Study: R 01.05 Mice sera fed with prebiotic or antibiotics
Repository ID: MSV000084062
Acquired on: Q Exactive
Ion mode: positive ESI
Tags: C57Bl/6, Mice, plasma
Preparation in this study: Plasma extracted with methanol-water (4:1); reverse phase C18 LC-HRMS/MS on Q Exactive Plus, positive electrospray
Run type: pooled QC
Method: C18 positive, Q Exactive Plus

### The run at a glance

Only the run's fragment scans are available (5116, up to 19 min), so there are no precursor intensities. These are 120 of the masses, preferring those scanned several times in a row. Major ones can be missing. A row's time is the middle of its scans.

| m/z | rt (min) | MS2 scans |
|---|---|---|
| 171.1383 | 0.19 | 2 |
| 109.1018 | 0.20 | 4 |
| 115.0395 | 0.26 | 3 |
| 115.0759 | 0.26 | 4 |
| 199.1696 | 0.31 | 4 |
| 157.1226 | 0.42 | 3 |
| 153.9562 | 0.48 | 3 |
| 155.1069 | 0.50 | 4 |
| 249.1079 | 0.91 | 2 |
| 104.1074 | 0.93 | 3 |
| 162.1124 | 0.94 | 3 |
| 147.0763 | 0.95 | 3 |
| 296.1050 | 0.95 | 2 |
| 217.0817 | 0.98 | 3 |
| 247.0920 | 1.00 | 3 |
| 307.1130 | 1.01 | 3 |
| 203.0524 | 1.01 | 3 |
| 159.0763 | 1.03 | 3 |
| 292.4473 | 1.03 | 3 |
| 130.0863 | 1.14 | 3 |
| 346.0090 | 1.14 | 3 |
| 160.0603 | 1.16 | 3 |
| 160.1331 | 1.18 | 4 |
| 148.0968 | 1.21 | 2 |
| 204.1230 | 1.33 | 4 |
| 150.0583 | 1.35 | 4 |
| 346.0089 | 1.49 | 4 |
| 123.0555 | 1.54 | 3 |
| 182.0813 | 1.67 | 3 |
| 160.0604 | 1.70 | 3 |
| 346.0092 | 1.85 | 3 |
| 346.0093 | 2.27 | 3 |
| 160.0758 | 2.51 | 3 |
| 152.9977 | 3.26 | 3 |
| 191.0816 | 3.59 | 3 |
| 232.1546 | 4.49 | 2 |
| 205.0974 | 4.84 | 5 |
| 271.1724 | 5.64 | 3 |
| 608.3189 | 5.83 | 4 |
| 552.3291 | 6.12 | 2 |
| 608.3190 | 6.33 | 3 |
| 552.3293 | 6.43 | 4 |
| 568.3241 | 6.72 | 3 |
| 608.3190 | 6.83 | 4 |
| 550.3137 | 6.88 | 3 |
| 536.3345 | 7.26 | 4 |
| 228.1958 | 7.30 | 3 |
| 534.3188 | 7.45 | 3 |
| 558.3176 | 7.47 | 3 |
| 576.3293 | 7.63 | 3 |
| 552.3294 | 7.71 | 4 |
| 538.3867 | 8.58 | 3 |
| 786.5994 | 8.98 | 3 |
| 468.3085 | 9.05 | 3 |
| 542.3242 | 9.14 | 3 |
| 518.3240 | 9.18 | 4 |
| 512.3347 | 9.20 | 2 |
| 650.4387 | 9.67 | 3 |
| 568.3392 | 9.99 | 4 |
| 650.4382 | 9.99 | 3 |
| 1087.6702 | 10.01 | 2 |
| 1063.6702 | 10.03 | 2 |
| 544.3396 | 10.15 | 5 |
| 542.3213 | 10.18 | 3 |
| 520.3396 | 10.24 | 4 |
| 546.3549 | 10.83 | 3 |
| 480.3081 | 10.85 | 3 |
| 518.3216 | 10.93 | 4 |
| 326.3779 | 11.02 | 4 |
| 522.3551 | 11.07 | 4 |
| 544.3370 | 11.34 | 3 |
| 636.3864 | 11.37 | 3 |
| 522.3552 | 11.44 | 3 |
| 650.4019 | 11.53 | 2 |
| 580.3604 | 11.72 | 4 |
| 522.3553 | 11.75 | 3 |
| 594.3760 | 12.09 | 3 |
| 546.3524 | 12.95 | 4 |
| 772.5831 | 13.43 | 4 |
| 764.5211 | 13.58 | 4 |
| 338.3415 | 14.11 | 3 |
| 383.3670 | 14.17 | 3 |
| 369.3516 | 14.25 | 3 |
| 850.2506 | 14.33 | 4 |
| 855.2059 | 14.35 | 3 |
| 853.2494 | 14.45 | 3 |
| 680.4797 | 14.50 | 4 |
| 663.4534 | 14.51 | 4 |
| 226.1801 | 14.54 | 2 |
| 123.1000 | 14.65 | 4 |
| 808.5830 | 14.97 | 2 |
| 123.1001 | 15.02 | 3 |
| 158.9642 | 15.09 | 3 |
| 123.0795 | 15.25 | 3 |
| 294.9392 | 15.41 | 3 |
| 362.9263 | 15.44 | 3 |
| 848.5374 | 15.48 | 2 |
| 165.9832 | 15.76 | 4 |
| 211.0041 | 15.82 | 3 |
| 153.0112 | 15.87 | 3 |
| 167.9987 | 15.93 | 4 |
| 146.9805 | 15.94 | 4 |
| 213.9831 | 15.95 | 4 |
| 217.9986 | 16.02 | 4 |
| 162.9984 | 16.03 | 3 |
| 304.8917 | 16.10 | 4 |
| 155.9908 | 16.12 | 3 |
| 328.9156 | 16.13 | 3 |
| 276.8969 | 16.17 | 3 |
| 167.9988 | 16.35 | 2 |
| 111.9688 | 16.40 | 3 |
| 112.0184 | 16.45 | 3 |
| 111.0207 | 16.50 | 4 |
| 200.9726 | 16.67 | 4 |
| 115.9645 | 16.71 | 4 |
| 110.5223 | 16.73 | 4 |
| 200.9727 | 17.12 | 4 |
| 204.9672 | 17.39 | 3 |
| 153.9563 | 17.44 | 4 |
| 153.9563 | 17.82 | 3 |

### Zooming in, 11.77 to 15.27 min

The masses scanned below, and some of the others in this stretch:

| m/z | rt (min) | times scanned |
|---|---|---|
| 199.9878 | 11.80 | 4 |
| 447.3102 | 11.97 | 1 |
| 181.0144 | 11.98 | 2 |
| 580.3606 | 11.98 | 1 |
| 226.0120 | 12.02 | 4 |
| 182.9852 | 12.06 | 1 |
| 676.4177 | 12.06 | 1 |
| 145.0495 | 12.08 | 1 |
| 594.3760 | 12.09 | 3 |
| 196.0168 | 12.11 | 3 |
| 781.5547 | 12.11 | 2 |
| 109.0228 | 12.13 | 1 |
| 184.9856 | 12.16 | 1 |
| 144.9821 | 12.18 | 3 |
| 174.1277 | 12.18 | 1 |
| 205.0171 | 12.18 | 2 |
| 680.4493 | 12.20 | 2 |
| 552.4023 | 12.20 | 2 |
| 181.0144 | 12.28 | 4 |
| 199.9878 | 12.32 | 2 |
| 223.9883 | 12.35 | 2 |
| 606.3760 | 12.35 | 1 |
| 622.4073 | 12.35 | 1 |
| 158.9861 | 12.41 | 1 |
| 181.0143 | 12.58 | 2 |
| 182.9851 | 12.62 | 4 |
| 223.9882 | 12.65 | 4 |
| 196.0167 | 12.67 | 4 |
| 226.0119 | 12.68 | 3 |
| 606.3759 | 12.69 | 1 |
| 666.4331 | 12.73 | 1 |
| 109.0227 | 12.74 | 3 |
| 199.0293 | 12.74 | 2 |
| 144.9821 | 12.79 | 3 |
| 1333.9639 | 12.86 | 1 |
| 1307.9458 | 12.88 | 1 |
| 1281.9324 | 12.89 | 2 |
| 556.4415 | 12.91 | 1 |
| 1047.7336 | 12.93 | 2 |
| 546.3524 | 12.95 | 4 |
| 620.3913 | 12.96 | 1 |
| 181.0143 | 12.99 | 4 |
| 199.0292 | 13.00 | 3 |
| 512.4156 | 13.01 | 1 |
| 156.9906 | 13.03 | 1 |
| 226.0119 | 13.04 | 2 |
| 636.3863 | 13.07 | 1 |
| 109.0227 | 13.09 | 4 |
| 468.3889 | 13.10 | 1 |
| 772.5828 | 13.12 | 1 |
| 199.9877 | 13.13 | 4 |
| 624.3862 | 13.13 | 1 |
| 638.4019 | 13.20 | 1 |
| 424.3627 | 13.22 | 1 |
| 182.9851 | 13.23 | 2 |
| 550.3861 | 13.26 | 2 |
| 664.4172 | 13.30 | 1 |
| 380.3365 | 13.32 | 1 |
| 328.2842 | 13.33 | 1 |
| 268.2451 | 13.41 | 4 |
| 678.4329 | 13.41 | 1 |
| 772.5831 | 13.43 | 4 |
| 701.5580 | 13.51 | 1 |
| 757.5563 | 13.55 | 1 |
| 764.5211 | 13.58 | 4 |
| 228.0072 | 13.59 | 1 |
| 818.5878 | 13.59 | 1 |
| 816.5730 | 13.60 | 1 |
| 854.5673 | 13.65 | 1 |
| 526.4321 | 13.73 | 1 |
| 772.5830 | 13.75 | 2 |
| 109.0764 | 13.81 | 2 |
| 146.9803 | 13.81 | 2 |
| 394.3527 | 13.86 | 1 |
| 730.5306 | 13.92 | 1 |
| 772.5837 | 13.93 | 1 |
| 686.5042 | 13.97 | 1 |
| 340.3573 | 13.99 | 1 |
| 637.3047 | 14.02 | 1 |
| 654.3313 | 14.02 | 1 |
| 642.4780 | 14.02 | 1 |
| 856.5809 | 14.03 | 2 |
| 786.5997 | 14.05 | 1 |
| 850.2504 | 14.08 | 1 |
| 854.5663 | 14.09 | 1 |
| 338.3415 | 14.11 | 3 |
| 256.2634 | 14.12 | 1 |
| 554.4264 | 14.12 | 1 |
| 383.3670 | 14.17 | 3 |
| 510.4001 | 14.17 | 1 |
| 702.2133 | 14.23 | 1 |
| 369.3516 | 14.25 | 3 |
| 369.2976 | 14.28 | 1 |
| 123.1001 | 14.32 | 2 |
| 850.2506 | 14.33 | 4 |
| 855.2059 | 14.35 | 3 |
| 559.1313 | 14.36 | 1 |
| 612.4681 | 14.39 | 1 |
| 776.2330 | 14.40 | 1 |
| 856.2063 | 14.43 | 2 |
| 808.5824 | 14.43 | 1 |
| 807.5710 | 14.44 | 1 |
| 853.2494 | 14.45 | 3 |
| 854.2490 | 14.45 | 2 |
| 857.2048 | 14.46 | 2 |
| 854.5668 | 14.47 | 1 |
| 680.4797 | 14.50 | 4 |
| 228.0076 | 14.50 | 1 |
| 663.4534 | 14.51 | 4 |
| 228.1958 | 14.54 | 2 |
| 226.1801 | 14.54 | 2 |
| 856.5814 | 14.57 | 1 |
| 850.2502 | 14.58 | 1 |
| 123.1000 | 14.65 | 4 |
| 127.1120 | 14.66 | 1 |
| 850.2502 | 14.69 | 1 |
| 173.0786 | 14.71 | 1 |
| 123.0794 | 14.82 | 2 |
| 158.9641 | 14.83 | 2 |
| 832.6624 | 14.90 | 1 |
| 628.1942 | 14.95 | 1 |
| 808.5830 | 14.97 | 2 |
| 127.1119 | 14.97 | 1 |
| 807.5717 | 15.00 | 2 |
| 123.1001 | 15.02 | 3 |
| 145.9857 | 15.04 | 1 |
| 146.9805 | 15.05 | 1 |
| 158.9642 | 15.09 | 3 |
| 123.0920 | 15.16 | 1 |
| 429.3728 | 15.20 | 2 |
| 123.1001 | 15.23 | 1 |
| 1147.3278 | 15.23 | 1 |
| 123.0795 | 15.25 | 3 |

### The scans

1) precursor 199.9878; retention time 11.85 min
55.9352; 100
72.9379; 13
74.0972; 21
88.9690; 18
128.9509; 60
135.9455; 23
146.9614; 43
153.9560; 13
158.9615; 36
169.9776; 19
Likely inorganic or metal-containing ion. Estimated probability 0.80.

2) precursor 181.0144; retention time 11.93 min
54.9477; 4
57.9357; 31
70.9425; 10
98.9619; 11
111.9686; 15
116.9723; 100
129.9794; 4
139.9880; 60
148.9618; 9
Likely inorganic or metal-containing ion. Estimated probability 0.80.

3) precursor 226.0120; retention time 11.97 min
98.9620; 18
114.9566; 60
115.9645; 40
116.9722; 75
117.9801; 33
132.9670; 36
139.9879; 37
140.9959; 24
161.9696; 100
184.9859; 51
Likely inorganic or metal-containing ion. Estimated probability 0.80.

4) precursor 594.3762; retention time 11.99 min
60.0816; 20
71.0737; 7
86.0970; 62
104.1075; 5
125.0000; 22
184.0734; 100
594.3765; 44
Probably PC 21:1;O, C29H57NO9P, as [M]+. Estimated probability 0.85.
Fragment ions:
  594.3765: C29H57NO9P+ (precursor)
  184.0734: C5H15NO4P+
  125.0000: C2H6O4P+
  104.1075: C5H14NO+
  86.0970: C5H12N+
  60.0816: C3H10N+

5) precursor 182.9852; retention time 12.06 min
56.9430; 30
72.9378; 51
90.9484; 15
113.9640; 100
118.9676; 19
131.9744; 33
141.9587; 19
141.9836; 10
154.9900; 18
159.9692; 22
Likely inorganic or metal-containing ion. Estimated probability 0.80.

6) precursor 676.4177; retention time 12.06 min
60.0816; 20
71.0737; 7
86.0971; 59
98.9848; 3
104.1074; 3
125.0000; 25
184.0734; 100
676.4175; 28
Tentatively the lipid PC 26:3;O2 (C34H62NO10P, [M+H]+). Estimated probability 0.67.
Fragment ions:
  676.4175: C34H63NO10P+ (precursor)
  184.0734: C5H15NO4P+
  125.0000: C2H6O4P+
  86.0971: C5H12N+
  60.0816: C3H10N+

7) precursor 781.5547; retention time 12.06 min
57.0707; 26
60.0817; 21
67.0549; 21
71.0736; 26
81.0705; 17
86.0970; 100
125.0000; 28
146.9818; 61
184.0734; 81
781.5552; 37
Probably PC 34:2, C42H80NO8P, as [M+Na]+. The selected precursor is its M+1 isotope peak. Estimated probability 0.71.

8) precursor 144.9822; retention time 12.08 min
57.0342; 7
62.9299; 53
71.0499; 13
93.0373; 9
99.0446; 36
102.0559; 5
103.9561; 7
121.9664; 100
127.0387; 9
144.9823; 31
Likely inorganic or metal-containing ion. A better scan would help confirm this. Estimated probability 0.78.

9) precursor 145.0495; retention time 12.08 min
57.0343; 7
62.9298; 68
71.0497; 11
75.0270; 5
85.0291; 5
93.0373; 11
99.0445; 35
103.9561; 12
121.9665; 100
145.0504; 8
Composition C6H9O4+; not identified further. Much of the strong signal is not assigned to this ion.

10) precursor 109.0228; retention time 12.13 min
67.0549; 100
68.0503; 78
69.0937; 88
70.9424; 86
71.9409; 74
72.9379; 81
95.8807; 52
Likely inorganic or metal-containing ion. A better scan would help confirm this. Estimated probability 0.78.

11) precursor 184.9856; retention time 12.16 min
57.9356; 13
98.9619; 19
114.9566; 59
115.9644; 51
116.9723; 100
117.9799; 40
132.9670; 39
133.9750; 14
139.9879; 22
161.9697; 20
Likely inorganic or metal-containing ion. Estimated probability 0.80.

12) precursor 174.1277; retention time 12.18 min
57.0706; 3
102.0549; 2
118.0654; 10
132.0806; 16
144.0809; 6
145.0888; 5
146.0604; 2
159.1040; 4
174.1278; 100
[M+H]+ of C12H15N, probably 2,2,4-Trimethyl-1,2-dihydroquinoline, CC1=CC(C)(C)Nc2ccccc21. Estimated probability 0.82.
Ranked candidates for C12H15N [M+H]+:
  2,2,4-Trimethyl-1,2-dihydroquinoline, CC1=CC(C)(C)Nc2ccccc21 82%
  something else 18%
Fragment ions:
  174.1278: C12H16N+ (precursor)
  159.1040: C11H13N+•
  145.0888: C10H11N+•
  144.0809: C10H10N+ (loss of C2H6)
  132.0806: C9H10N+ (loss of C3H6)
  118.0654: C8H8N+ (loss of C4H8)
  57.0706: C4H9+

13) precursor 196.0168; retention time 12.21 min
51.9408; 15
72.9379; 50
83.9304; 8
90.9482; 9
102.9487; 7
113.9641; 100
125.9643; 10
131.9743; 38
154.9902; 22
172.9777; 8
Likely inorganic or metal-containing ion. Estimated probability 0.80.

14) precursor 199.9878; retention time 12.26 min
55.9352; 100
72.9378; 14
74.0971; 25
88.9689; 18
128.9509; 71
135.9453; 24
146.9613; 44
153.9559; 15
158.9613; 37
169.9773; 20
Likely inorganic or metal-containing ion. Estimated probability 0.80.

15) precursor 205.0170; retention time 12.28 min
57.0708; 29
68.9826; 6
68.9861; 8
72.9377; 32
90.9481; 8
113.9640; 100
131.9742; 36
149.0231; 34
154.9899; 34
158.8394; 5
Likely inorganic or metal-containing ion. Estimated probability 0.80.

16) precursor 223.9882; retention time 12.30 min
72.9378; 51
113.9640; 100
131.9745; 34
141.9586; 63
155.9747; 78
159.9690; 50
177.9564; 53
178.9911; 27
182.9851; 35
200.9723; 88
Likely inorganic or metal-containing ion. Estimated probability 0.80.

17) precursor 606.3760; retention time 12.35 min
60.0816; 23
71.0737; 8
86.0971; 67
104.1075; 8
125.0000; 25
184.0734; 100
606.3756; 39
Tentatively the lipid PC 22:2;O (C30H56NO9P, [M+H]+). Estimated probability 0.56.
Fragment ions:
  606.3756: C30H57NO9P+ (precursor)
  184.0734: C5H15NO4P+
  125.0000: C2H6O4P+
  104.1075: C5H14NO+
  86.0971: C5H12N+
  60.0816: C3H10N+

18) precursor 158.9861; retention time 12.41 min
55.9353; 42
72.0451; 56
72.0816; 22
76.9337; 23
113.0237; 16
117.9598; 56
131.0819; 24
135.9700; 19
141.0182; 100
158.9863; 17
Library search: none. Formula: undetermined.

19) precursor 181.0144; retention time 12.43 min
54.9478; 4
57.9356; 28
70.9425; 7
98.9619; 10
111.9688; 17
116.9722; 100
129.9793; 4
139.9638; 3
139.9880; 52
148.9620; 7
Likely inorganic or metal-containing ion. Estimated probability 0.80.

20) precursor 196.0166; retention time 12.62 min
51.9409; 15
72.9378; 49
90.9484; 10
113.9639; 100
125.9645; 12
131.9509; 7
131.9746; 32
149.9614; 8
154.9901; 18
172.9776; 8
Likely inorganic or metal-containing ion. Estimated probability 0.80.

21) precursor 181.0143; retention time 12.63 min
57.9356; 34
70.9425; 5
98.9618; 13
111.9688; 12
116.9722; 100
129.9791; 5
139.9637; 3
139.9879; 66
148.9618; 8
Likely inorganic or metal-containing ion. Estimated probability 0.80.

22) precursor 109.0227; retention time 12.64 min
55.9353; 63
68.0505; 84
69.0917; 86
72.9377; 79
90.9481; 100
Likely inorganic or metal-containing ion. A better scan would help confirm this. Estimated probability 0.78.

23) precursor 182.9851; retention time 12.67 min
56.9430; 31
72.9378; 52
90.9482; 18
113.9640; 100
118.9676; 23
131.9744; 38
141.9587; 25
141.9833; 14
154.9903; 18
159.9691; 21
Likely inorganic or metal-containing ion. Estimated probability 0.80.

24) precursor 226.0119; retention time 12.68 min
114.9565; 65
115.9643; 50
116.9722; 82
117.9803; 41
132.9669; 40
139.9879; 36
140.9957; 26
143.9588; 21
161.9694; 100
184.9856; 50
Likely inorganic or metal-containing ion. Estimated probability 0.80.

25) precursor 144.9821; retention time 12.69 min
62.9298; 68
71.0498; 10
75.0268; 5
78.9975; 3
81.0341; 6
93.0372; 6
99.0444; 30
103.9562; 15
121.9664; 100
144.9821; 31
Likely inorganic or metal-containing ion. Estimated probability 0.80.

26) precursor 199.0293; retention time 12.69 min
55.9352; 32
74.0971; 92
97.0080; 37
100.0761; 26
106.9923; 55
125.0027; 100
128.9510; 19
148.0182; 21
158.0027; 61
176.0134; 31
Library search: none. Formula: undetermined.

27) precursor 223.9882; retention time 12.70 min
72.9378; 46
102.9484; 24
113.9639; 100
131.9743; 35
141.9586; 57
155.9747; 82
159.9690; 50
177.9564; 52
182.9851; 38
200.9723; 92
Likely inorganic or metal-containing ion. Estimated probability 0.80.

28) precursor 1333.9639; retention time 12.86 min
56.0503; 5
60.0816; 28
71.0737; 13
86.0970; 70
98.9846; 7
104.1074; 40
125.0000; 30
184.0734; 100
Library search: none. Formula: undetermined. Small ions: 104.1074 C5H14NO+, 86.0970 C5H12N+, 60.0816 C3H10N+, 56.0503 C3H6N+. Possible markers: 104.1074 (choline).

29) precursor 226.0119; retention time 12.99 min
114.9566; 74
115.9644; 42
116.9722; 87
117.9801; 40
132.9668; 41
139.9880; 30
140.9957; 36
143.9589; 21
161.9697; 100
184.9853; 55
Likely inorganic or metal-containing ion. Estimated probability 0.80.

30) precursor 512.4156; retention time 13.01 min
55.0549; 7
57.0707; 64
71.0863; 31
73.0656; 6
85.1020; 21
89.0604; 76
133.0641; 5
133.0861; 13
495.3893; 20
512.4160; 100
[M+NH4]+ of C26H54O8; a weak lead is Dodecylheptaglycol, CCCCCCCCCCCCOCCOCCOCCOCCOCCOCCOCCO or something close to it. Estimated probability 0.54.
Fragment ions:
  512.4160: C26H58NO8+ (precursor)
  133.0861: C6H13O3+
  89.0604: C4H9O2+
  85.1020: C6H13+
  73.0656: C4H9O+
  71.0863: C5H11+
  57.0707: C4H9+
  55.0549: C4H7+

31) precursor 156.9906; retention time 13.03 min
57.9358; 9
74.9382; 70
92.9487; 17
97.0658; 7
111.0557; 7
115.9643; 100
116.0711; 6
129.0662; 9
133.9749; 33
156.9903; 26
Likely inorganic or metal-containing ion. Estimated probability 0.80.

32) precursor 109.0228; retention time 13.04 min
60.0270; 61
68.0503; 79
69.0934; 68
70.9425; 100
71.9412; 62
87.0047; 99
Likely inorganic or metal-containing ion. A better scan would help confirm this. Estimated probability 0.78.

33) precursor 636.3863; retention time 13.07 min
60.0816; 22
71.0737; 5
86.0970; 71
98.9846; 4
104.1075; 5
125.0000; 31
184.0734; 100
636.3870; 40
Best ion formula, uncertain: C31H59NO10P+.
Fragment ions:
  636.3870: C31H59NO10P+ (precursor)
  184.0734: C5H15NO4P+
  125.0000: C2H6O4P+
  104.1075: C5H14NO+
  86.0970: C5H12N+
  60.0816: C3H10N+

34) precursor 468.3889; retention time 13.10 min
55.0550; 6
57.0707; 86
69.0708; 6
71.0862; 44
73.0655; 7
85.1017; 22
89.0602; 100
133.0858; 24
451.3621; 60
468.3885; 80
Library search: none. Formula: undetermined. Small ions: 89.0602 C4H9O2+, 85.1017 C6H13+, 73.0655 C4H9O+, 71.0862 C5H11+, 57.0707 C4H9+, 55.0550 C4H7+. Possible markers: 89.0602 (polyethylene glycol unit).

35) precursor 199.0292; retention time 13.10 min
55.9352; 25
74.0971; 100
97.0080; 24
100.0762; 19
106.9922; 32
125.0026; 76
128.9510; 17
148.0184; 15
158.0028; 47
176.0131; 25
Likely inorganic or metal-containing ion. A better scan would help confirm this. Estimated probability 0.78.

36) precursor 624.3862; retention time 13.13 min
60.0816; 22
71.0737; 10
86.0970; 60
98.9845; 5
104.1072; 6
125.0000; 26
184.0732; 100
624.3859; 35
Tentatively the lipid PC 22:1;O2 (C30H58NO10P, [M+H]+). Estimated probability 0.94.
Fragment ions:
  624.3859: C30H59NO10P+ (precursor)
  184.0732: C5H15NO4P+
  125.0000: C2H6O4P+
  104.1072: C5H14NO+
  98.9845: H4O4P+
  86.0970: C5H12N+
  60.0816: C3H10N+

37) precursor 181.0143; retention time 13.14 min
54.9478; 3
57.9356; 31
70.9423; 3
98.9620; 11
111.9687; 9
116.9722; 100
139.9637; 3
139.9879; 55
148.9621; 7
Likely inorganic or metal-containing ion. Estimated probability 0.80.

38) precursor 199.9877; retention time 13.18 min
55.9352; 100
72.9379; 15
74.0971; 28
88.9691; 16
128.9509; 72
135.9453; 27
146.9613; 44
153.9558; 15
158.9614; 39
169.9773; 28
Likely inorganic or metal-containing ion. Estimated probability 0.80.

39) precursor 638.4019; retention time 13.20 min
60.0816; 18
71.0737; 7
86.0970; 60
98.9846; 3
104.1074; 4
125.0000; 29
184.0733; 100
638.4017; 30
Tentatively the lipid PC 23:1;O2 (C31H60NO10P, [M+H]+). Estimated probability 0.64.
Fragment ions:
  638.4017: C31H61NO10P+ (precursor)
  184.0733: C5H15NO4P+
  125.0000: C2H6O4P+
  86.0970: C5H12N+
  60.0816: C3H10N+

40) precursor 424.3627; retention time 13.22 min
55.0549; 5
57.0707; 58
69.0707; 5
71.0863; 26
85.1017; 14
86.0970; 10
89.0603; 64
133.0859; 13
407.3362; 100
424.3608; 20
Composition C22H50NO6+; not identified further. Estimated probability 1.00. Likely class: Organooxygen compounds.
Fragment ions:
  424.3608: C22H50NO6+ (precursor)
  85.1017: C6H13+
  71.0863: C5H11+
  69.0707: C5H9+
  57.0707: C4H9+
  55.0549: C4H7+

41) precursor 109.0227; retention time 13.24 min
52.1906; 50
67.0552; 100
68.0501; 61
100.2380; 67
Likely inorganic or metal-containing ion. A better scan would help confirm this. Estimated probability 0.78.

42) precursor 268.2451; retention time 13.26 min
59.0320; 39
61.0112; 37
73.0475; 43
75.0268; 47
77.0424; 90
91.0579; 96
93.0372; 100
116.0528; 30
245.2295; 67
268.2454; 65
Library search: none. Formula: undetermined.

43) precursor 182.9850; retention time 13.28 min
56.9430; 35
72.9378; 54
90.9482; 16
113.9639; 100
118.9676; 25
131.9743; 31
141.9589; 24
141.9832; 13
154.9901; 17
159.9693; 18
Likely inorganic or metal-containing ion. Estimated probability 0.80.

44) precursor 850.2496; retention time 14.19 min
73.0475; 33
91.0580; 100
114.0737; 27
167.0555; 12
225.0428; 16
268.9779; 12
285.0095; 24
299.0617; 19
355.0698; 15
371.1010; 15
Likely siloxane background ion. Estimated probability 0.95.

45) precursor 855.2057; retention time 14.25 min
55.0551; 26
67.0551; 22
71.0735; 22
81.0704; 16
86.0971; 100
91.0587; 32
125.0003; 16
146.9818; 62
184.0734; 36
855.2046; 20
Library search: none. Formula: undetermined. Small ions: 86.0971 C5H12N+, 81.0704 C6H9+, 67.0551 C5H7+.

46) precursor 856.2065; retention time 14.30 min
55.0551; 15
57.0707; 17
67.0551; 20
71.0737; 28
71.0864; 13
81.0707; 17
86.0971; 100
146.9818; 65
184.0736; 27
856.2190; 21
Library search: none. Formula: undetermined. Small ions: 86.0971 C5H12N+, 81.0707 C6H9+, 71.0864 C5H11+, 67.0551 C5H7+.

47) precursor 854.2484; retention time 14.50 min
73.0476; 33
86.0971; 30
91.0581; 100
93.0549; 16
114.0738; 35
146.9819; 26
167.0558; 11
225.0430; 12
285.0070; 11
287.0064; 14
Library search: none. Formula: undetermined. Small ions: 93.0549 C3H9O3+, 86.0971 C5H12N+.

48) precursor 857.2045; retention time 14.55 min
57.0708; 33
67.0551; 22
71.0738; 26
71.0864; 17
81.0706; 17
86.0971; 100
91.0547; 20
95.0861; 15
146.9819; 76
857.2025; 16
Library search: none. Formula: undetermined. Small ions: 95.0861 C7H11+, 91.0547 C7H7+, 86.0971 C5H12N+, 81.0706 C6H9+, 71.0864 C5H11+, 67.0551 C5H7+. Possible markers: 91.0547 (benzyl or tropylium).

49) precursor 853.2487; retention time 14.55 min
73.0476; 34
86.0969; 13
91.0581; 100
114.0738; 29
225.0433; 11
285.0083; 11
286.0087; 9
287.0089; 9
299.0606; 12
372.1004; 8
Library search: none. Formula: undetermined. Small ions: 86.0969 C5H12N+.

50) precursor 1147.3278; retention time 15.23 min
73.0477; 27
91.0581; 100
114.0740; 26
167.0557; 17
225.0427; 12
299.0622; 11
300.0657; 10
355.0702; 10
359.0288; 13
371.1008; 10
Likely siloxane background ion. Estimated probability 0.95.

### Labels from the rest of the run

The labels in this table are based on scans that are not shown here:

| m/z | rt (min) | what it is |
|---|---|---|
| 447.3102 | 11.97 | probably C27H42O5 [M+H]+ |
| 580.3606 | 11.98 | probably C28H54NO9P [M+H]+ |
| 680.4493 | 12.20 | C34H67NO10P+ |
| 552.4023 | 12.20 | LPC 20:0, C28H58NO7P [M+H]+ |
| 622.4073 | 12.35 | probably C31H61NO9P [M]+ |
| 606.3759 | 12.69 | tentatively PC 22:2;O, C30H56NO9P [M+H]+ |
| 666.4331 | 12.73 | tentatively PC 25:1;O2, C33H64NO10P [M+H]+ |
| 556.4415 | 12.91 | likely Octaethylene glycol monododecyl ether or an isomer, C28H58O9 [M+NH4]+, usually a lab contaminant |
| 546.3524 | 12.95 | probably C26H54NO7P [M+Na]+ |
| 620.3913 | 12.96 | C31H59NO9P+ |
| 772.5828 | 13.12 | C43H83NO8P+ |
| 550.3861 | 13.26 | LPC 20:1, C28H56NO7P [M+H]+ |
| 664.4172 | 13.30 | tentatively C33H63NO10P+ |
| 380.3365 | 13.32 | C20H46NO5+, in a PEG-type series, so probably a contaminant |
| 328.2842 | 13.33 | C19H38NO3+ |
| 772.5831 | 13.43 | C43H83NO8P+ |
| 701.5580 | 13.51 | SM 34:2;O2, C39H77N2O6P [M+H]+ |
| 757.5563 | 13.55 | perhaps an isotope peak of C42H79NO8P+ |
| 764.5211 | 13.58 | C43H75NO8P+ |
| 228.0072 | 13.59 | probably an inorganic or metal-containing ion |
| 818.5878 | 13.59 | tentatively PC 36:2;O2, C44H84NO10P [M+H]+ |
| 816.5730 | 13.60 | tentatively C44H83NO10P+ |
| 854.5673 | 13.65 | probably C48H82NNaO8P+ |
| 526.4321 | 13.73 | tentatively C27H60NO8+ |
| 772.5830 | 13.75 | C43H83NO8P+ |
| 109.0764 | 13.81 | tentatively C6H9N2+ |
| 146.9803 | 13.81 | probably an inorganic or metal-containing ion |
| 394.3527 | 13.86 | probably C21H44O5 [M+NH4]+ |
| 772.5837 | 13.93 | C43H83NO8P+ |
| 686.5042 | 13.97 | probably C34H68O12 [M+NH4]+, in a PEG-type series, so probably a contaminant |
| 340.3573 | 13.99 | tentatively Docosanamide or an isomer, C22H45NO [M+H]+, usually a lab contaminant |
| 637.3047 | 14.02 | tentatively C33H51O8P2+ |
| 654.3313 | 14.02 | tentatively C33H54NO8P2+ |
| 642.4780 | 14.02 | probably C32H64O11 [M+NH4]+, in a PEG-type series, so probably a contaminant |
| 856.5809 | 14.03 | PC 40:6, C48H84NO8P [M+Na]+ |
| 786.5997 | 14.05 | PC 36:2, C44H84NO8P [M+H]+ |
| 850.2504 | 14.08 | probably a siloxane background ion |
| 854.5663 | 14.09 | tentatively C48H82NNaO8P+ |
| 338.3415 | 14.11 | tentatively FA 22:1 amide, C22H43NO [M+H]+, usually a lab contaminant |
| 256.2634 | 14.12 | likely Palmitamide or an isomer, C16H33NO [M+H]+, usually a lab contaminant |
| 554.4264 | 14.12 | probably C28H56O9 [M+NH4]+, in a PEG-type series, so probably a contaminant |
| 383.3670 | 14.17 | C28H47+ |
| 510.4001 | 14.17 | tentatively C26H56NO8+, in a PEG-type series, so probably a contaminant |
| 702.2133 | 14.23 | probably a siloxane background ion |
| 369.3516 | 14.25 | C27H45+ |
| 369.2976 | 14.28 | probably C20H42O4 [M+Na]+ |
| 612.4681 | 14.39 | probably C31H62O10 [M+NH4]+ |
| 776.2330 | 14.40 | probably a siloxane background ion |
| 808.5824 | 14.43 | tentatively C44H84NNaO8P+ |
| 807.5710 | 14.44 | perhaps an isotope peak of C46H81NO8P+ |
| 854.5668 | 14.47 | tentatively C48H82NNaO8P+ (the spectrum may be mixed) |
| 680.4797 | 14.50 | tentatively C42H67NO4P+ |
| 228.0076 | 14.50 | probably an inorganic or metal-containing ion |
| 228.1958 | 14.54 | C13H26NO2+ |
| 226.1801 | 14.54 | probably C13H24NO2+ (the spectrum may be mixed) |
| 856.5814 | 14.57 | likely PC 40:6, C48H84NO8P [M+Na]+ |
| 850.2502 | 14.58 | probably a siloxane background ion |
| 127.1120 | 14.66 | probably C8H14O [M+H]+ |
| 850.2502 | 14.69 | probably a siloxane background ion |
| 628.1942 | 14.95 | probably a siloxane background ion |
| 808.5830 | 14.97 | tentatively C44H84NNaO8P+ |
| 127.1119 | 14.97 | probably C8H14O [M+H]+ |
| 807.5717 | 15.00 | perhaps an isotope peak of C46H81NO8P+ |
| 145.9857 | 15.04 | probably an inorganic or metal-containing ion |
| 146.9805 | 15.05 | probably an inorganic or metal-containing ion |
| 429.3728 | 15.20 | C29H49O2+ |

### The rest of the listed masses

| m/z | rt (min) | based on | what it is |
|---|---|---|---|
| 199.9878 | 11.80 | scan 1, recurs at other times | probably an inorganic or metal-containing ion (perhaps background, or a peak's tail) |
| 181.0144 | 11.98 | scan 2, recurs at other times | probably an inorganic or metal-containing ion (perhaps background, or a peak's tail) |
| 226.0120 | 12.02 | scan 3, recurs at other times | probably an inorganic or metal-containing ion (perhaps background, or a peak's tail) |
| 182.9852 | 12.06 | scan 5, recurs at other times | probably an inorganic or metal-containing ion (perhaps background, or a peak's tail) |
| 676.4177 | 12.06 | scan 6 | tentatively PC 26:3;O2, C34H62NO10P [M+H]+ |
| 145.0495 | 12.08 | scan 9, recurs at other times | probably C6H9O4+ (the spectrum may be mixed) (perhaps background, or a peak's tail) |
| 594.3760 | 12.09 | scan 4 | likely PC 21:1;O, C29H57NO9P [M]+ |
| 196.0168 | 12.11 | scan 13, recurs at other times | probably an inorganic or metal-containing ion (perhaps background, or a peak's tail) |
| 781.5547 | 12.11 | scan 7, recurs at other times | perhaps an isotope peak of C42H80NNaO8P+ (perhaps background, or a peak's tail) |
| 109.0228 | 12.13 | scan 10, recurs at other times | probably an inorganic or metal-containing ion (perhaps background, or a peak's tail) |
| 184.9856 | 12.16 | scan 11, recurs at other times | probably an inorganic or metal-containing ion (perhaps background, or a peak's tail) |
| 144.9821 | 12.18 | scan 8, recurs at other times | probably an inorganic or metal-containing ion (perhaps background, or a peak's tail) |
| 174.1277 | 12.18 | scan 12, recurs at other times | likely 2,2,4-Trimethyl-1,2-dihydroquinoline, C12H15N [M+H]+, usually a lab contaminant (perhaps background, or a peak's tail) |
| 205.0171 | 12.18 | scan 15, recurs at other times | probably an inorganic or metal-containing ion (perhaps background, or a peak's tail) |
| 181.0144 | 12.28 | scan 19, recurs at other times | probably an inorganic or metal-containing ion (perhaps background, or a peak's tail) |
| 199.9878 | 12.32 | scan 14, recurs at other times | probably an inorganic or metal-containing ion (perhaps background, or a peak's tail) |
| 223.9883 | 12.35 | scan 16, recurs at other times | probably an inorganic or metal-containing ion (perhaps background, or a peak's tail) |
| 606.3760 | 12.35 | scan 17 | tentatively PC 22:2;O, C30H56NO9P [M+H]+ |
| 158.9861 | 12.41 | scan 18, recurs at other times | unassigned (perhaps background, or a peak's tail) |
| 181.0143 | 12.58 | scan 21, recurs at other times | probably an inorganic or metal-containing ion (perhaps background, or a peak's tail) |
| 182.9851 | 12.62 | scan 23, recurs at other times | probably an inorganic or metal-containing ion (perhaps background, or a peak's tail) |
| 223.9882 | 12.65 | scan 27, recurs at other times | probably an inorganic or metal-containing ion (perhaps background, or a peak's tail) |
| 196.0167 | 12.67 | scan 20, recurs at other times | probably an inorganic or metal-containing ion (perhaps background, or a peak's tail) |
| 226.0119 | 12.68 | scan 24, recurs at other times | probably an inorganic or metal-containing ion (perhaps background, or a peak's tail) |
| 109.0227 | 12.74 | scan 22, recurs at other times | probably an inorganic or metal-containing ion (perhaps background, or a peak's tail) |
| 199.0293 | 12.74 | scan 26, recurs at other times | unassigned (perhaps background, or a peak's tail) |
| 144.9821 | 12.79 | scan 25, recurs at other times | probably an inorganic or metal-containing ion (perhaps background, or a peak's tail) |
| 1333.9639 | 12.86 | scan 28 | unassigned |
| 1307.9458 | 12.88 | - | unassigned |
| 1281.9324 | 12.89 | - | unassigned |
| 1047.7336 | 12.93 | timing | probably [2M+H]+ of the molecule that gives 546.3524 (C26H54NO7P) |
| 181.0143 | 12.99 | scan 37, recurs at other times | probably an inorganic or metal-containing ion (perhaps background, or a peak's tail) |
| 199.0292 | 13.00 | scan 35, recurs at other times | probably an inorganic or metal-containing ion (perhaps background, or a peak's tail) |
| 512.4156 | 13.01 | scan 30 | tentatively Dodecylheptaglycol or an isomer, C26H54O8 [M+NH4]+, usually a lab contaminant |
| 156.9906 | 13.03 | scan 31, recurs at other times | probably an inorganic or metal-containing ion (perhaps background, or a peak's tail) |
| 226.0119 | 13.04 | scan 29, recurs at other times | probably an inorganic or metal-containing ion (perhaps background, or a peak's tail) |
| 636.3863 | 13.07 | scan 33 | tentatively C31H59NO10P+ |
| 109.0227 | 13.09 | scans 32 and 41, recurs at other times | probably an inorganic or metal-containing ion (perhaps background, or a peak's tail) |
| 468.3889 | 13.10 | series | probably a PEG-type polymer or detergent, in a series 44.026 Da apart in neutral mass |
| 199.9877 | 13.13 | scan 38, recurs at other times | probably an inorganic or metal-containing ion (perhaps background, or a peak's tail) |
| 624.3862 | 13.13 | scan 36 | tentatively PC 22:1;O2, C30H58NO10P [M+H]+ |
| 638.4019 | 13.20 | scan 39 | tentatively PC 23:1;O2, C31H60NO10P [M+H]+ |
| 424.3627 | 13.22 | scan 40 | C22H50NO6+, in a PEG-type series, so probably a contaminant |
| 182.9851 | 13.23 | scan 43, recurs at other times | probably an inorganic or metal-containing ion (perhaps background, or a peak's tail) |
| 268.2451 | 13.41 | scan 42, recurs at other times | unassigned (perhaps background, or a peak's tail) |
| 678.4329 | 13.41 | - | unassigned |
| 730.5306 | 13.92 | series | probably a PEG-type polymer or detergent, in a series 44.026 Da apart in neutral mass |
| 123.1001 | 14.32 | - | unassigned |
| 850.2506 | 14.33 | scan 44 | probably a siloxane background ion |
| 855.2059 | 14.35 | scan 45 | unassigned |
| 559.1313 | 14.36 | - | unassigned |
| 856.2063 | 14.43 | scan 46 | unassigned |
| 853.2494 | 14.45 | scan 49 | unassigned |
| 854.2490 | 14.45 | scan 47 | unassigned |
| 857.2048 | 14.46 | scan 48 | unassigned |
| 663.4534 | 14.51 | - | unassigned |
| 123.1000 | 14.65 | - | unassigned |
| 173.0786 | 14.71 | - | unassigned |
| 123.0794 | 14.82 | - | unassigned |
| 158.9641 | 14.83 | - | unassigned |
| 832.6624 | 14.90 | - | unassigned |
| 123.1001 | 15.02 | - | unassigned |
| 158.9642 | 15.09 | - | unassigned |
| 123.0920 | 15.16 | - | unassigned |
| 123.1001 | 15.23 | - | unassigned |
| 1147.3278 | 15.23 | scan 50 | probably a siloxane background ion |
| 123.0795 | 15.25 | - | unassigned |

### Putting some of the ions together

- At 12.95 min, 2 masses probably come from one molecule, C26H54NO7P: 546.3524 [M+Na]+ and 1047.7336 [2M+H]+.